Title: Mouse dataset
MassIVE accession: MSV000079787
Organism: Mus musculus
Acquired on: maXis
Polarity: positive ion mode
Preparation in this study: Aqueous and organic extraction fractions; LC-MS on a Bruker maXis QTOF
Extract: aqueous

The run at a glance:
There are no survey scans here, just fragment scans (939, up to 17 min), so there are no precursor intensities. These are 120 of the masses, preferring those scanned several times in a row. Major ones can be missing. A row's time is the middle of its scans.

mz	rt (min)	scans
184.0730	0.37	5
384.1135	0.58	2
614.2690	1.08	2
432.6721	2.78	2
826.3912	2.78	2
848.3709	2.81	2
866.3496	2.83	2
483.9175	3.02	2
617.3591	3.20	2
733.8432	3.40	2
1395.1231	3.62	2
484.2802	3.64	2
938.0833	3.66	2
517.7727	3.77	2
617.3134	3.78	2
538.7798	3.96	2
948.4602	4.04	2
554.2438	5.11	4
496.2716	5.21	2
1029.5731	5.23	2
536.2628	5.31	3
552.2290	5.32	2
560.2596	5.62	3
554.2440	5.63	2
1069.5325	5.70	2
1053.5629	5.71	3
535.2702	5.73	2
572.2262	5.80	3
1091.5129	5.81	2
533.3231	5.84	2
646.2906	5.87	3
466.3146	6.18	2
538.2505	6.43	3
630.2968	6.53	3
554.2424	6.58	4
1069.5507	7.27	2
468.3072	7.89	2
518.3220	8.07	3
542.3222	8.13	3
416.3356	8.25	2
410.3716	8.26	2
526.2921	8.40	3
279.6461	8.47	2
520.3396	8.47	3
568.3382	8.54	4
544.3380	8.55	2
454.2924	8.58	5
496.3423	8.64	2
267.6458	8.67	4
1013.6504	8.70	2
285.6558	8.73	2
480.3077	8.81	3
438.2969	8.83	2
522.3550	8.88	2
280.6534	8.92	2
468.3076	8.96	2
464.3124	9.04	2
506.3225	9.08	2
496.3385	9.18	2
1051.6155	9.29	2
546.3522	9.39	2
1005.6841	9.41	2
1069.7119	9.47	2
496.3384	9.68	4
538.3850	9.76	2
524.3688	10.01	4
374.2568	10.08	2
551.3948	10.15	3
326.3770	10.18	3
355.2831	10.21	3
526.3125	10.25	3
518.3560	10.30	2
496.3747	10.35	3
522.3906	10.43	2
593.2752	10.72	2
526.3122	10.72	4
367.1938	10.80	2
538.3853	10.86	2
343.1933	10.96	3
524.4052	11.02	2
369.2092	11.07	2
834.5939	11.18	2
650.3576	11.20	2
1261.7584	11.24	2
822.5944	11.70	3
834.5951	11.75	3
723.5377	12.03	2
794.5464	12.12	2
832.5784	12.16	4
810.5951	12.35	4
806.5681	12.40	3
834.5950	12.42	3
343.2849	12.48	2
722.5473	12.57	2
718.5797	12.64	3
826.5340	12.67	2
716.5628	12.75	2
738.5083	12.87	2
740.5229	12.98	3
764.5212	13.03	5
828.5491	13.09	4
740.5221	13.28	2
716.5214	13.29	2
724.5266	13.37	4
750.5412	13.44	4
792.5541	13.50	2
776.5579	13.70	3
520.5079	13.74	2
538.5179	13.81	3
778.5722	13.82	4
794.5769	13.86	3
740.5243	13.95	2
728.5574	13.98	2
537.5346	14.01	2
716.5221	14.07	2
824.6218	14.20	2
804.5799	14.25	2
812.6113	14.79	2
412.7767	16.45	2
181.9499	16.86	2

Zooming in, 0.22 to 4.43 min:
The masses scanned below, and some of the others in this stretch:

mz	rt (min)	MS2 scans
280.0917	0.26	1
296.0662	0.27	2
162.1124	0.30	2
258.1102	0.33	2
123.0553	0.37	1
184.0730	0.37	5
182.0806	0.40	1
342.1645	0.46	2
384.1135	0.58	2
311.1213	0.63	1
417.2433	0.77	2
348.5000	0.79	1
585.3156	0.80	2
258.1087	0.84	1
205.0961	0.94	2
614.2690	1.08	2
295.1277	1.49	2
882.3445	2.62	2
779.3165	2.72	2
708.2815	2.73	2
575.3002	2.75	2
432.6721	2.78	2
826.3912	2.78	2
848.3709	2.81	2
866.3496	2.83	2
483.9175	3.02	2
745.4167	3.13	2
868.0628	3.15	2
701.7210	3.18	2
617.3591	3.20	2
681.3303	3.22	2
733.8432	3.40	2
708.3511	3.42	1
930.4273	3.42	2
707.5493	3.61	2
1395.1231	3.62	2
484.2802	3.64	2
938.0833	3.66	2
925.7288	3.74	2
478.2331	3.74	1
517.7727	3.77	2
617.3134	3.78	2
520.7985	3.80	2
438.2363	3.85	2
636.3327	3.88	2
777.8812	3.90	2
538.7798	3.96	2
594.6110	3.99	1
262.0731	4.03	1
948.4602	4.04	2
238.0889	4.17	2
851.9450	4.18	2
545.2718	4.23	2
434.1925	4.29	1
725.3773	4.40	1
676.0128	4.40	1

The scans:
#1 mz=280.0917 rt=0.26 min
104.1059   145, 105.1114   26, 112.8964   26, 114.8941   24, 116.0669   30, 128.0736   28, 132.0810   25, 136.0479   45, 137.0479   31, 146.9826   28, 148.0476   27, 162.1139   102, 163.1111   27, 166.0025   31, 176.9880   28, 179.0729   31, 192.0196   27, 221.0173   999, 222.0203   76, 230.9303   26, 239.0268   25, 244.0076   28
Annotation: [M+Na]+ of C8H20NO6P; best candidate, uncertain: Glycero-3-phosphocholine, C[N+](C)(C)CCOP(=O)([O-])OCC(O)CO.
Fragment ions:
104.1059: C5H14NO+
221.0173: C5H11NaO6P+ loss of C3H9N
Chance of each structure for C8H20NO6P [M+Na]+:
Glycero-3-phosphocholine, C[N+](C)(C)CCOP(=O)([O-])OCC(O)CO, p=0.58
beta-glycerylphosphocholine, C[N+](C)(C)CCOP(=O)([O-])OC(CO)CO, p=0.16
other, p=0.26

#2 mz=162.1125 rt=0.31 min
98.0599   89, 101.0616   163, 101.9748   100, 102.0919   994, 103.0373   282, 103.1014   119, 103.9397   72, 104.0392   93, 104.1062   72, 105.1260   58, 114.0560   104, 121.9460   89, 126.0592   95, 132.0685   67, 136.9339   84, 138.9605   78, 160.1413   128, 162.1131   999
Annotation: Ion formula probably C7H16NO3+.
Fragment ions:
98.0599: C5H8NO+
102.0919: C5H12NO+ loss of C2H4O2
103.0373: C4H7O3+ loss of C3H9N
104.1062: C5H14NO+ loss of C2H2O2
162.1131: C7H16NO3+ (precursor)

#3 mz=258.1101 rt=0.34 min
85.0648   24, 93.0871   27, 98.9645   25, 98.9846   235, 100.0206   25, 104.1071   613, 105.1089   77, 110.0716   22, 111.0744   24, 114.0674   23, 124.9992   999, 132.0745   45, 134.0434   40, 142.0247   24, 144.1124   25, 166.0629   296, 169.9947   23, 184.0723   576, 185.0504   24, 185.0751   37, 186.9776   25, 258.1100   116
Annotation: Elutes with scan 1, and the two masses fit one molecule, C8H20NO6P, as [M+Na]+ there and [M+H]+ here. That would make the ion C8H21NO6P+.
Fragment ions:
98.9846: H4O4P+
104.1071: C5H14NO+
124.9992: C2H6O4P+
166.0629: C5H13NO3P+ loss of C3H8O3
258.1100: C8H21NO6P+ (precursor)

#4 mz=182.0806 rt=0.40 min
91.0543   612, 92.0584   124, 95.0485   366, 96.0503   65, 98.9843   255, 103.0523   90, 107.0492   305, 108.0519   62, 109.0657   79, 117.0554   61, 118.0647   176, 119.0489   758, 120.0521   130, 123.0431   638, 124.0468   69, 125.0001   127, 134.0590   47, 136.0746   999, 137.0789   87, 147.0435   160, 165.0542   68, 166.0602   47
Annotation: C9H11NO3, [M+H]+: Tyrosine or an isomer (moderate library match). NC(Cc1ccc(O)cc1)C(=O)O.
Fragment ions:
91.0543: C7H7+ loss of C2H5NO3
95.0485: C6H7O+ loss of C3H5NO2
107.0492: C7H7O+ loss of C2H5NO2
109.0657: C7H9O+ loss of C2H3NO2
117.0554: C5H9O3+ loss of C4H3N
118.0647: C8H8N+ loss of CH2O2 + H2O
119.0489: C8H7O+ loss of CH5NO2
123.0431: C7H7O2+ loss of C2H5NO
136.0746: C8H10NO+ loss of CH2O2
147.0435: C9H7O2+ loss of H2O + NH3
165.0542: C9H9O3+ loss of NH3

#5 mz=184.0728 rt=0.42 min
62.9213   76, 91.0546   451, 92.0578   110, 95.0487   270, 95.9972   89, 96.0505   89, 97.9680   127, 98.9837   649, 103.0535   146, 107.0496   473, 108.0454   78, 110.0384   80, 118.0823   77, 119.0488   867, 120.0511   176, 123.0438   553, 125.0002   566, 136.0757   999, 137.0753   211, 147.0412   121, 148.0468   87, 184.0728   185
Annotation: Ion formula C5H15NO4P+; adduct and structure open.
Fragment ions:
98.9837: H4O4P+ loss of C5H11N
125.0002: C2H6O4P+ loss of C3H9N

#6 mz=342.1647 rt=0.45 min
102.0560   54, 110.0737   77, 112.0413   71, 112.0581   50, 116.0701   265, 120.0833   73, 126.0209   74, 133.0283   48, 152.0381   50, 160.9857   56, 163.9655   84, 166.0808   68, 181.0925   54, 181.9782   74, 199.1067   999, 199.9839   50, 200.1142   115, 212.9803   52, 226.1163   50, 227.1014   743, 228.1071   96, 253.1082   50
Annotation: Ion formula probably C15H24N3O6+.
Fragment ions:
116.0701: C5H10NO2+
133.0283: C8H5O2+
166.0808: C4H12N3O4+
199.1067: C9H15N2O3+
226.1163: C10H16N3O3+
227.1014: C10H15N2O4+
253.1082: C13H17O5+ loss of C2H7N3O
Chance of each structure for C15H23N3O6 [M+H]+:
Pro-Glu-Pro, O=C(O)CCC(NC(=O)C1CCCN1)C(=O)N1CCCC1C(=O)O, p=0.06
COC1=C(NCC(=O)N2CCCC2C(=O)O)CC(O)(CO)CC1=N (in silico), p=0.04
other, p=0.90

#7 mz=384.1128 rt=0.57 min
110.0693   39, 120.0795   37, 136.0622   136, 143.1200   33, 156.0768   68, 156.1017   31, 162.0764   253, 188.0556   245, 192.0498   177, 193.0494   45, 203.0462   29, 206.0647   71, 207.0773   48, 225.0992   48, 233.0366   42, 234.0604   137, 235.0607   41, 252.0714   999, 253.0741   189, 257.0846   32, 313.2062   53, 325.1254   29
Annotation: [M+H]+ of C14H17N5O8. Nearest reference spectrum S-N6-succinyladenosine, O=C(O)CC(Nc1ncnc2c1ncn2C1OC(CO)C(O)C1O)C(=O)O; the fit is partial, so an isomer is as likely.
Fragment ions:
252.0714: C9H10N5O4+

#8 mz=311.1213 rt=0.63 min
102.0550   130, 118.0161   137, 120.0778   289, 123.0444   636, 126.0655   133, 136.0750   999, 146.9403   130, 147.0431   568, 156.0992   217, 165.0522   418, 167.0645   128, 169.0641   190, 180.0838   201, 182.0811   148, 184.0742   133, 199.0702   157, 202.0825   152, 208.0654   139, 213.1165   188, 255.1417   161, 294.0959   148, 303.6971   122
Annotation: Likely formula C14H18N2O6 ([M+H]+, ion C14H19N2O6+).
Fragment ions:
102.0550: C4H8NO2+
123.0444: C7H7O2+
136.0750: C8H10NO+
147.0431: C9H7O2+
167.0645: C4H11N2O5+
169.0641: C12H9O+
182.0811: C9H12NO3+
199.0702: C8H11N2O4+
294.0959: C14H16NO6+ loss of NH3
Chance of each structure for C14H18N2O6 [M+H]+:
Glutamyltyrosine, NC(CCC(=O)NC(Cc1ccc(O)cc1)C(=O)O)C(=O)O, p=0.45
alpha-Glutamyl-Tyrosine, NC(CCC(=O)O)C(=O)NC(Cc1ccc(O)cc1)C(=O)O, p=0.08
other, p=0.47

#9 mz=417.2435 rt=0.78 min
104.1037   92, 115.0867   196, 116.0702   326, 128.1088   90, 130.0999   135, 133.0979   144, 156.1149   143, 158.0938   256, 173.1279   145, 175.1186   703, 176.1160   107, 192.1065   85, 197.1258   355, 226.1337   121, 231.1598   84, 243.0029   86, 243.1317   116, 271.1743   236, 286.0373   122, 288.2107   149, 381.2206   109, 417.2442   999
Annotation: Likely formula C17H32N6O6 ([M+H]+, ion C17H33N6O6+). This scan alone may not settle the call.
Fragment ions:
115.0867: C5H11N2O+
116.0702: C5H10NO2+
133.0979: C5H13N2O2+
173.1279: C8H17N2O2+
175.1186: C6H15N4O2+
176.1160: C10H14N3+
192.1065: C5H14N5O3+
226.1337: C14H16N3+
231.1598: C12H23O4+
243.1317: C11H19N2O4+
271.1743: C12H23N4O3+
381.2206: C17H29N6O4+ loss of 2 H2O
417.2442: C17H33N6O6+ (precursor)

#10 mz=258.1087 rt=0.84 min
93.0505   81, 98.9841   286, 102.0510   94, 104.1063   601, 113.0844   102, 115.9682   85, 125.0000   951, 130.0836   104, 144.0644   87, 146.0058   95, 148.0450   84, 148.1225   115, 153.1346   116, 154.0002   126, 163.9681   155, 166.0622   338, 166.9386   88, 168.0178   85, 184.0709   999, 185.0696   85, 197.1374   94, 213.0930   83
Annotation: Ion formula C8H21NO6P+; adduct and structure open.
Fragment ions:
98.9841: H4O4P+
104.1063: C5H14NO+
125.0000: C2H6O4P+
144.0644: C6H10NO3+
166.0622: C5H13NO3P+ loss of C3H8O3

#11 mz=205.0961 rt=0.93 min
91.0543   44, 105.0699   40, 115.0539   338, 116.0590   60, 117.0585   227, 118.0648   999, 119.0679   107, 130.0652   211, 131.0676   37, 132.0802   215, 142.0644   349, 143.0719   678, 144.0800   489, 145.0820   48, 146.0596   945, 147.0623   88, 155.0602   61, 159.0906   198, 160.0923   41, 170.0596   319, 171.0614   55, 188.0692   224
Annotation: Neutral formula C11H12N2O2 ([M+H]+); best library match Tryptophan, SMILES NC(Cc1c[nH]c2ccccc12)C(=O)O.
Fragment ions:
91.0543: C7H7+
115.0539: C9H7+ loss of C2H6N2O2
118.0648: C8H8N+ from *c1c[nH]c2ccccc12
130.0652: C9H8N+ indolylmethyl (quinolinium)
132.0802: C9H10N+ from *Cc1c[nH]c2ccccc12
142.0644: C10H8N+ loss of CH5NO2
144.0800: C10H10N+ loss of CH3NO2
146.0596: C9H8NO+ loss of C2H5NO
159.0906: C10H11N2+ tryptophan immonium
170.0596: C11H8NO+ loss of H2O + NH3
188.0692: C11H10NO2+ loss of NH3

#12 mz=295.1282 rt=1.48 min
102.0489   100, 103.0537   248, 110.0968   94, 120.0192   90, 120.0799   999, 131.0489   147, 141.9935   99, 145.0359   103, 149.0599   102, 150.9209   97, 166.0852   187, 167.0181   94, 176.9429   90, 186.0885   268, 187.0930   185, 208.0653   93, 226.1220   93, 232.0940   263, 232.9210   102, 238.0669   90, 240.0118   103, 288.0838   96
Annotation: [M+H]+ of C14H18N2O5; best candidate, uncertain: Glutamylphenylalanine, NC(CCC(=O)NC(Cc1ccccc1)C(=O)O)C(=O)O. Class: Carboxylic acids and derivatives.
Fragment ions:
103.0537: C8H7+
110.0968: C7H12N+
120.0799: C8H10N+
131.0489: C9H7O+
149.0599: C9H9O2+
166.0852: C9H12NO2+
232.0940: C13H14NO3+ loss of CH5NO2
Chance of each structure for C14H18N2O5 [M+H]+:
Glutamylphenylalanine, NC(CCC(=O)NC(Cc1ccccc1)C(=O)O)C(=O)O, p=0.58
other, p=0.42

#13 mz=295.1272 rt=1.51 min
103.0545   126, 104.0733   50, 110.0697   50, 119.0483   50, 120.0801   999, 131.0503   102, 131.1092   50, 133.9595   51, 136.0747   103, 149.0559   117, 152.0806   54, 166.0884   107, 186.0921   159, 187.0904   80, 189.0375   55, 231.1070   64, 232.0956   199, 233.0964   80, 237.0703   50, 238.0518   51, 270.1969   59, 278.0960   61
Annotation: [M+H]+ of C14H18N2O5; best candidate, uncertain: Glutamylphenylalanine, NC(CCC(=O)NC(Cc1ccccc1)C(=O)O)C(=O)O.
Fragment ions:
103.0545: C8H7+
119.0483: C8H7O+
120.0801: C8H10N+
136.0747: C8H10NO+
149.0559: C4H9N2O4+
186.0921: C12H12NO+
232.0956: C13H14NO3+ loss of CH5NO2
Chance of each structure for C14H18N2O5 [M+H]+:
Glutamylphenylalanine, NC(CCC(=O)NC(Cc1ccccc1)C(=O)O)C(=O)O, p=0.58
other, p=0.42

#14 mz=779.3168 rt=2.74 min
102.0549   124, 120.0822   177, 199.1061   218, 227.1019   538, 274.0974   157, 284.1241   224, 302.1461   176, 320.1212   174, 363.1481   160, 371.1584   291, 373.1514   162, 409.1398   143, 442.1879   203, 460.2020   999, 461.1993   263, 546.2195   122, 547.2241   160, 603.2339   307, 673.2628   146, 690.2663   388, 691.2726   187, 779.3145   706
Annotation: Low-mass fragments fit 102.0549 C4H8NO2+. No confident formula. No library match.

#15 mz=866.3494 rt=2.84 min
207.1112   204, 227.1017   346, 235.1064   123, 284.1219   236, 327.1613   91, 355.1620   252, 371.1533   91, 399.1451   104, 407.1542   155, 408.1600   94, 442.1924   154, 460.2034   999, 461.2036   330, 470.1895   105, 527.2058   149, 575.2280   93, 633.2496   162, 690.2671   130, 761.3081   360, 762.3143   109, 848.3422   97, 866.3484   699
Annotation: Ion formula probably C36H52N9O16+.
Fragment ions:
207.1112: C11H15N2O2+
235.1064: C12H15N2O3+
761.3081: C33H45N8O13+
848.3422: C36H50N9O15+ loss of H2O
866.3484: C36H52N9O16+ (precursor)

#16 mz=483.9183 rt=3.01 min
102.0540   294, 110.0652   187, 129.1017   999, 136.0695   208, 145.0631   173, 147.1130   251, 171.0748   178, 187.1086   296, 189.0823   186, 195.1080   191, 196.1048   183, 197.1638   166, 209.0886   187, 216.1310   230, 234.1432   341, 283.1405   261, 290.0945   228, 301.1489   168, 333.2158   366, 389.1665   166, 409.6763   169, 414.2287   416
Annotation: Low-mass fragments fit 102.0540 C4H8NO2+. No confident formula. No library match.

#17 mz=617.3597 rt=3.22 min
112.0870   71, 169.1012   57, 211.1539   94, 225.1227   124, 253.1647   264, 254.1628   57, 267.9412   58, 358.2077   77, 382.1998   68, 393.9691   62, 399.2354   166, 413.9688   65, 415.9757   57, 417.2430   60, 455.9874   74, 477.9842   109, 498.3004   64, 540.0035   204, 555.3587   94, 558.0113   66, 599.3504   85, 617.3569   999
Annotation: Ion formula probably C26H49N8O9+.
Fragment ions:
112.0870: C5H10N3+
169.1012: C13H13+
211.1539: C10H19N4O+
225.1227: C11H17N2O3+
254.1628: C16H20N3+
498.3004: C22H40N7O6+
555.3587: C25H47N8O6+ loss of CH2O3
599.3504: C26H47N8O8+ loss of H2O
617.3569: C26H49N8O9+ (precursor)

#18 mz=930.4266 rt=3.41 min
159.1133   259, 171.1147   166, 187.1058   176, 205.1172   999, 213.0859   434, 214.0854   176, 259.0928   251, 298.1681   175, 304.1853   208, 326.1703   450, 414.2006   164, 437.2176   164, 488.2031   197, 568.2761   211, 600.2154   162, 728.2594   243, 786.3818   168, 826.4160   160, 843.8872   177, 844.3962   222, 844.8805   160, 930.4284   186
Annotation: No confident formula. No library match.

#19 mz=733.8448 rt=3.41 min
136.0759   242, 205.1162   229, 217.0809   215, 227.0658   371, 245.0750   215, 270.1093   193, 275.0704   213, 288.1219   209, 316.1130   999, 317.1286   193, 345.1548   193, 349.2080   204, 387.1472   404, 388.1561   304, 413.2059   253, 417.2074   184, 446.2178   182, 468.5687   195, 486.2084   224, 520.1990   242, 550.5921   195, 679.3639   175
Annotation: No confident formula. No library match.

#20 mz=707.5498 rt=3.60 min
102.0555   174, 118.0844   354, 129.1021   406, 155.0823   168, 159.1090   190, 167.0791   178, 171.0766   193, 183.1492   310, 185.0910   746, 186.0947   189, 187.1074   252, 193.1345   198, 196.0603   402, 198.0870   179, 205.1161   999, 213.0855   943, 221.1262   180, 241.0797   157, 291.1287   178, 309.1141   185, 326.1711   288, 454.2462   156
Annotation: Low-mass fragments fit 118.0844 C5H12NO2+, 102.0555 C4H8NO2+. No confident formula. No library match.

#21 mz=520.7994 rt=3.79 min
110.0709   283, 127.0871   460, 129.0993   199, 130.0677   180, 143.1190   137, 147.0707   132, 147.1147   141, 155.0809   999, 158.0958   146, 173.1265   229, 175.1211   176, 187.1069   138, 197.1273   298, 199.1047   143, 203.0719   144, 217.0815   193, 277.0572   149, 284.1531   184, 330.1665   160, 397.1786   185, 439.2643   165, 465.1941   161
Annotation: Low-mass fragments fit 158.0958 C11H12N+, 127.0871 C6H11N2O+. No confident formula. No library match.

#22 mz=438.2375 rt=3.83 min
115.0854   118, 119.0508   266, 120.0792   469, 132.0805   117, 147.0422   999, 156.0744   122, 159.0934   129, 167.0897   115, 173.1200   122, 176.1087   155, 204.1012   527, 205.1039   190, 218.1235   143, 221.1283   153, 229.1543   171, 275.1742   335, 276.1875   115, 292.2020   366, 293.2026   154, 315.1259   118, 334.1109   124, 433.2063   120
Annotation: [M+H]+ of C25H31N3O4; best candidate, uncertain: Dicoumaroyl Spermidine, O=C(C=Cc1ccc(O)cc1)NCCCCNCCCNC(=O)C=Cc1ccc(O)cc1.
Fragment ions:
115.0854: C5H11N2O+
120.0792: C8H10N+
132.0805: C9H10N+
204.1012: C12H14NO2+
221.1283: C12H17N2O2+
229.1543: C11H21N2O3+
275.1742: C16H23N2O2+
Chance of each structure for C25H31N3O4 [M+H]+:
Dicoumaroyl Spermidine, O=C(C=Cc1ccc(O)cc1)NCCCCNCCCNC(=O)C=Cc1ccc(O)cc1, p=0.55
O=C1CC(c2ccc(O)cc2)NCCCN(C(=O)C=Cc2ccc(O)cc2)CCCCN1, p=0.05
NCCCNCCCCN(C(=O)C=Cc1ccc(O)cc1)C(=O)C=Cc1ccc(O)cc1, p=0.05
NCCCCNCCCN(C(=O)C=Cc1ccc(O)cc1)C(=O)C=Cc1ccc(O)cc1, p=0.04
other, p=0.31

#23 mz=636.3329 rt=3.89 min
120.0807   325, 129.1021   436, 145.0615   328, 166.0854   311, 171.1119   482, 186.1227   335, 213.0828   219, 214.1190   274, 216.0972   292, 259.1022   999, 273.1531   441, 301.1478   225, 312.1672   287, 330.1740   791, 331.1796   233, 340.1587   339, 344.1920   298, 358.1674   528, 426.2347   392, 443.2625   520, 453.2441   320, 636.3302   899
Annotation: Likely formula C29H45N7O9 ([M+H]+, ion C29H46N7O9+).
Fragment ions:
120.0807: C8H10N+
129.1021: C6H13N2O+
145.0615: C5H9N2O3+
166.0854: C9H12NO2+
171.1119: C8H15N2O2+
186.1227: C8H16N3O2+
213.0828: C4H13N4O6+
636.3302: C29H46N7O9+ (precursor)

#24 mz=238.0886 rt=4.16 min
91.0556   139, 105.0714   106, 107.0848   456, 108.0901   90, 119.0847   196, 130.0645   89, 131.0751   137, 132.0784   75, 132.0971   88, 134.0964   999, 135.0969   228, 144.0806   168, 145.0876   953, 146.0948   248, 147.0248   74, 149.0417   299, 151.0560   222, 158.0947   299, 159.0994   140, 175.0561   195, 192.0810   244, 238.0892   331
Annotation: Likely formula C12H15NO2S ([M+H]+, ion C12H16NO2S+).
Fragment ions:
107.0848: C8H11+
119.0847: C9H11+
130.0645: C9H8N+
134.0964: C9H12N+
144.0806: C10H10N+ loss of C2H6O2S
146.0948: C10H12N+ loss of C2H4O2S
147.0248: C9H7S+ loss of C3H9NO2
149.0417: C9H9S+ loss of C3H7NO2
151.0560: C9H11S+ loss of C3H5NO2
158.0947: C11H12N+ loss of CH4O2S
175.0561: C11H11S+ loss of CH5NO2
238.0892: C12H16NO2S+ (precursor)
Chance of each structure for C12H15NO2S [M+H]+:
2-(3,4-dimethylphenyl)-1,3-thiazolidine-4-carboxylic acid, Cc1ccc(C2NC(C(=O)O)CS2)cc1C, p=0.16
2-(3,5-dimethylphenyl)-1,3-thiazolidine-4-carboxylic acid, Cc1cc(C)cc(C2NC(C(=O)O)CS2)c1, p=0.16
other, p=0.68

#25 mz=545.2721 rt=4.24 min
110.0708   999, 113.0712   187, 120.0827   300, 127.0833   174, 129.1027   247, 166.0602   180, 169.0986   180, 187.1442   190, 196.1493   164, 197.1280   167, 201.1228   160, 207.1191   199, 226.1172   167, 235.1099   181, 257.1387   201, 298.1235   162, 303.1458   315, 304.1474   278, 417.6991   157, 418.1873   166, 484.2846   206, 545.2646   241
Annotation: Low-mass fragments fit 129.1027 C6H13N2O+, 113.0712 C5H9N2O+. No confident formula. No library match.

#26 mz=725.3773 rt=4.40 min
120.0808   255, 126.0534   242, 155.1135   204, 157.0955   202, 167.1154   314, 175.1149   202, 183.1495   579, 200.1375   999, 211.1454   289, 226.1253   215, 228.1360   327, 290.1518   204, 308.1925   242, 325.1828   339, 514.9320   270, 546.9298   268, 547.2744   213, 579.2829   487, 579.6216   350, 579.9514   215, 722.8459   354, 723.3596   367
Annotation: Low-mass fragments fit 120.0808 C8H10N+. Often a marker: 120.0808 (phenylalanine immonium); isomers are possible. No confident formula. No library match.

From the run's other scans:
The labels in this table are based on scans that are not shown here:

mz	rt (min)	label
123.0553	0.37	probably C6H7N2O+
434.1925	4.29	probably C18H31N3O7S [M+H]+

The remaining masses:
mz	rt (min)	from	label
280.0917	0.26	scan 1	tentatively Glycero-3-phosphocholine, C8H20NO6P [M+Na]+
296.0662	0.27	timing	probably [M+K]+ of the molecule that gives 280.0917 (tentatively Glycero-3-phosphocholine)
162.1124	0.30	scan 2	tentatively C7H16NO3+
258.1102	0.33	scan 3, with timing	probably [M+H]+ of the molecule that gives 280.0917 (tentatively Glycero-3-phosphocholine)
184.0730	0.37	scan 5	C5H15NO4P+
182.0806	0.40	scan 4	tentatively Tyrosine or an isomer, C9H11NO3 [M+H]+
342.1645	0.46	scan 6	tentatively C15H24N3O6+
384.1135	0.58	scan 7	tentatively S-N6-succinyladenosine or an isomer, C14H17N5O8 [M+H]+
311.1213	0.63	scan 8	probably C14H18N2O6 [M+H]+
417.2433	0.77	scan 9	probably C17H32N6O6 [M+H]+
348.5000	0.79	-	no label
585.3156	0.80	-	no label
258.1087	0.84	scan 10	C8H21NO6P+
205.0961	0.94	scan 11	putatively Tryptophan, C11H12N2O2 [M+H]+
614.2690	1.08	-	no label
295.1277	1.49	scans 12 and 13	tentatively Glutamylphenylalanine, C14H18N2O5 [M+H]+
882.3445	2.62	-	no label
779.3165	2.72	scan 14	no label
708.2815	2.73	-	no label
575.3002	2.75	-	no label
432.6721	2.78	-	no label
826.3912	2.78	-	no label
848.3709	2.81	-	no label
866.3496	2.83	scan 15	tentatively C36H52N9O16+
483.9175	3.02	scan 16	no label
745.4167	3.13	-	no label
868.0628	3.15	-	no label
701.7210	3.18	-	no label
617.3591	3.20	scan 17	tentatively C26H49N8O9+
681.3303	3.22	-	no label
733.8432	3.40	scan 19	no label
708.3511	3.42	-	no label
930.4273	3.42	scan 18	no label
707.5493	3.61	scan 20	no label
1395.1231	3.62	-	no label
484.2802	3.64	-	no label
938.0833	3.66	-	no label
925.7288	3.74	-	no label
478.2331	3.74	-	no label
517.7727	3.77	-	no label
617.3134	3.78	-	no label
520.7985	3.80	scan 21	no label
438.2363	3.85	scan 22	tentatively Dicoumaroyl Spermidine, C25H31N3O4 [M+H]+
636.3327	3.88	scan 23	probably C29H45N7O9 [M+H]+
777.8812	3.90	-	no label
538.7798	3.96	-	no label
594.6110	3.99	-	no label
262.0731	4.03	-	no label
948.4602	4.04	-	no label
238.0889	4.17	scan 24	probably C12H15NO2S [M+H]+
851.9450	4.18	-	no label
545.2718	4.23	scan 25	no label
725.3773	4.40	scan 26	no label
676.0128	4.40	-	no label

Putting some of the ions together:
- At 0.26 min, 3 masses probably come from one molecule, tentatively Glycero-3-phosphocholine (C8H20NO6P): 280.0917 [M+Na]+, 258.1102 [M+H]+ and 296.0662 [M+K]+.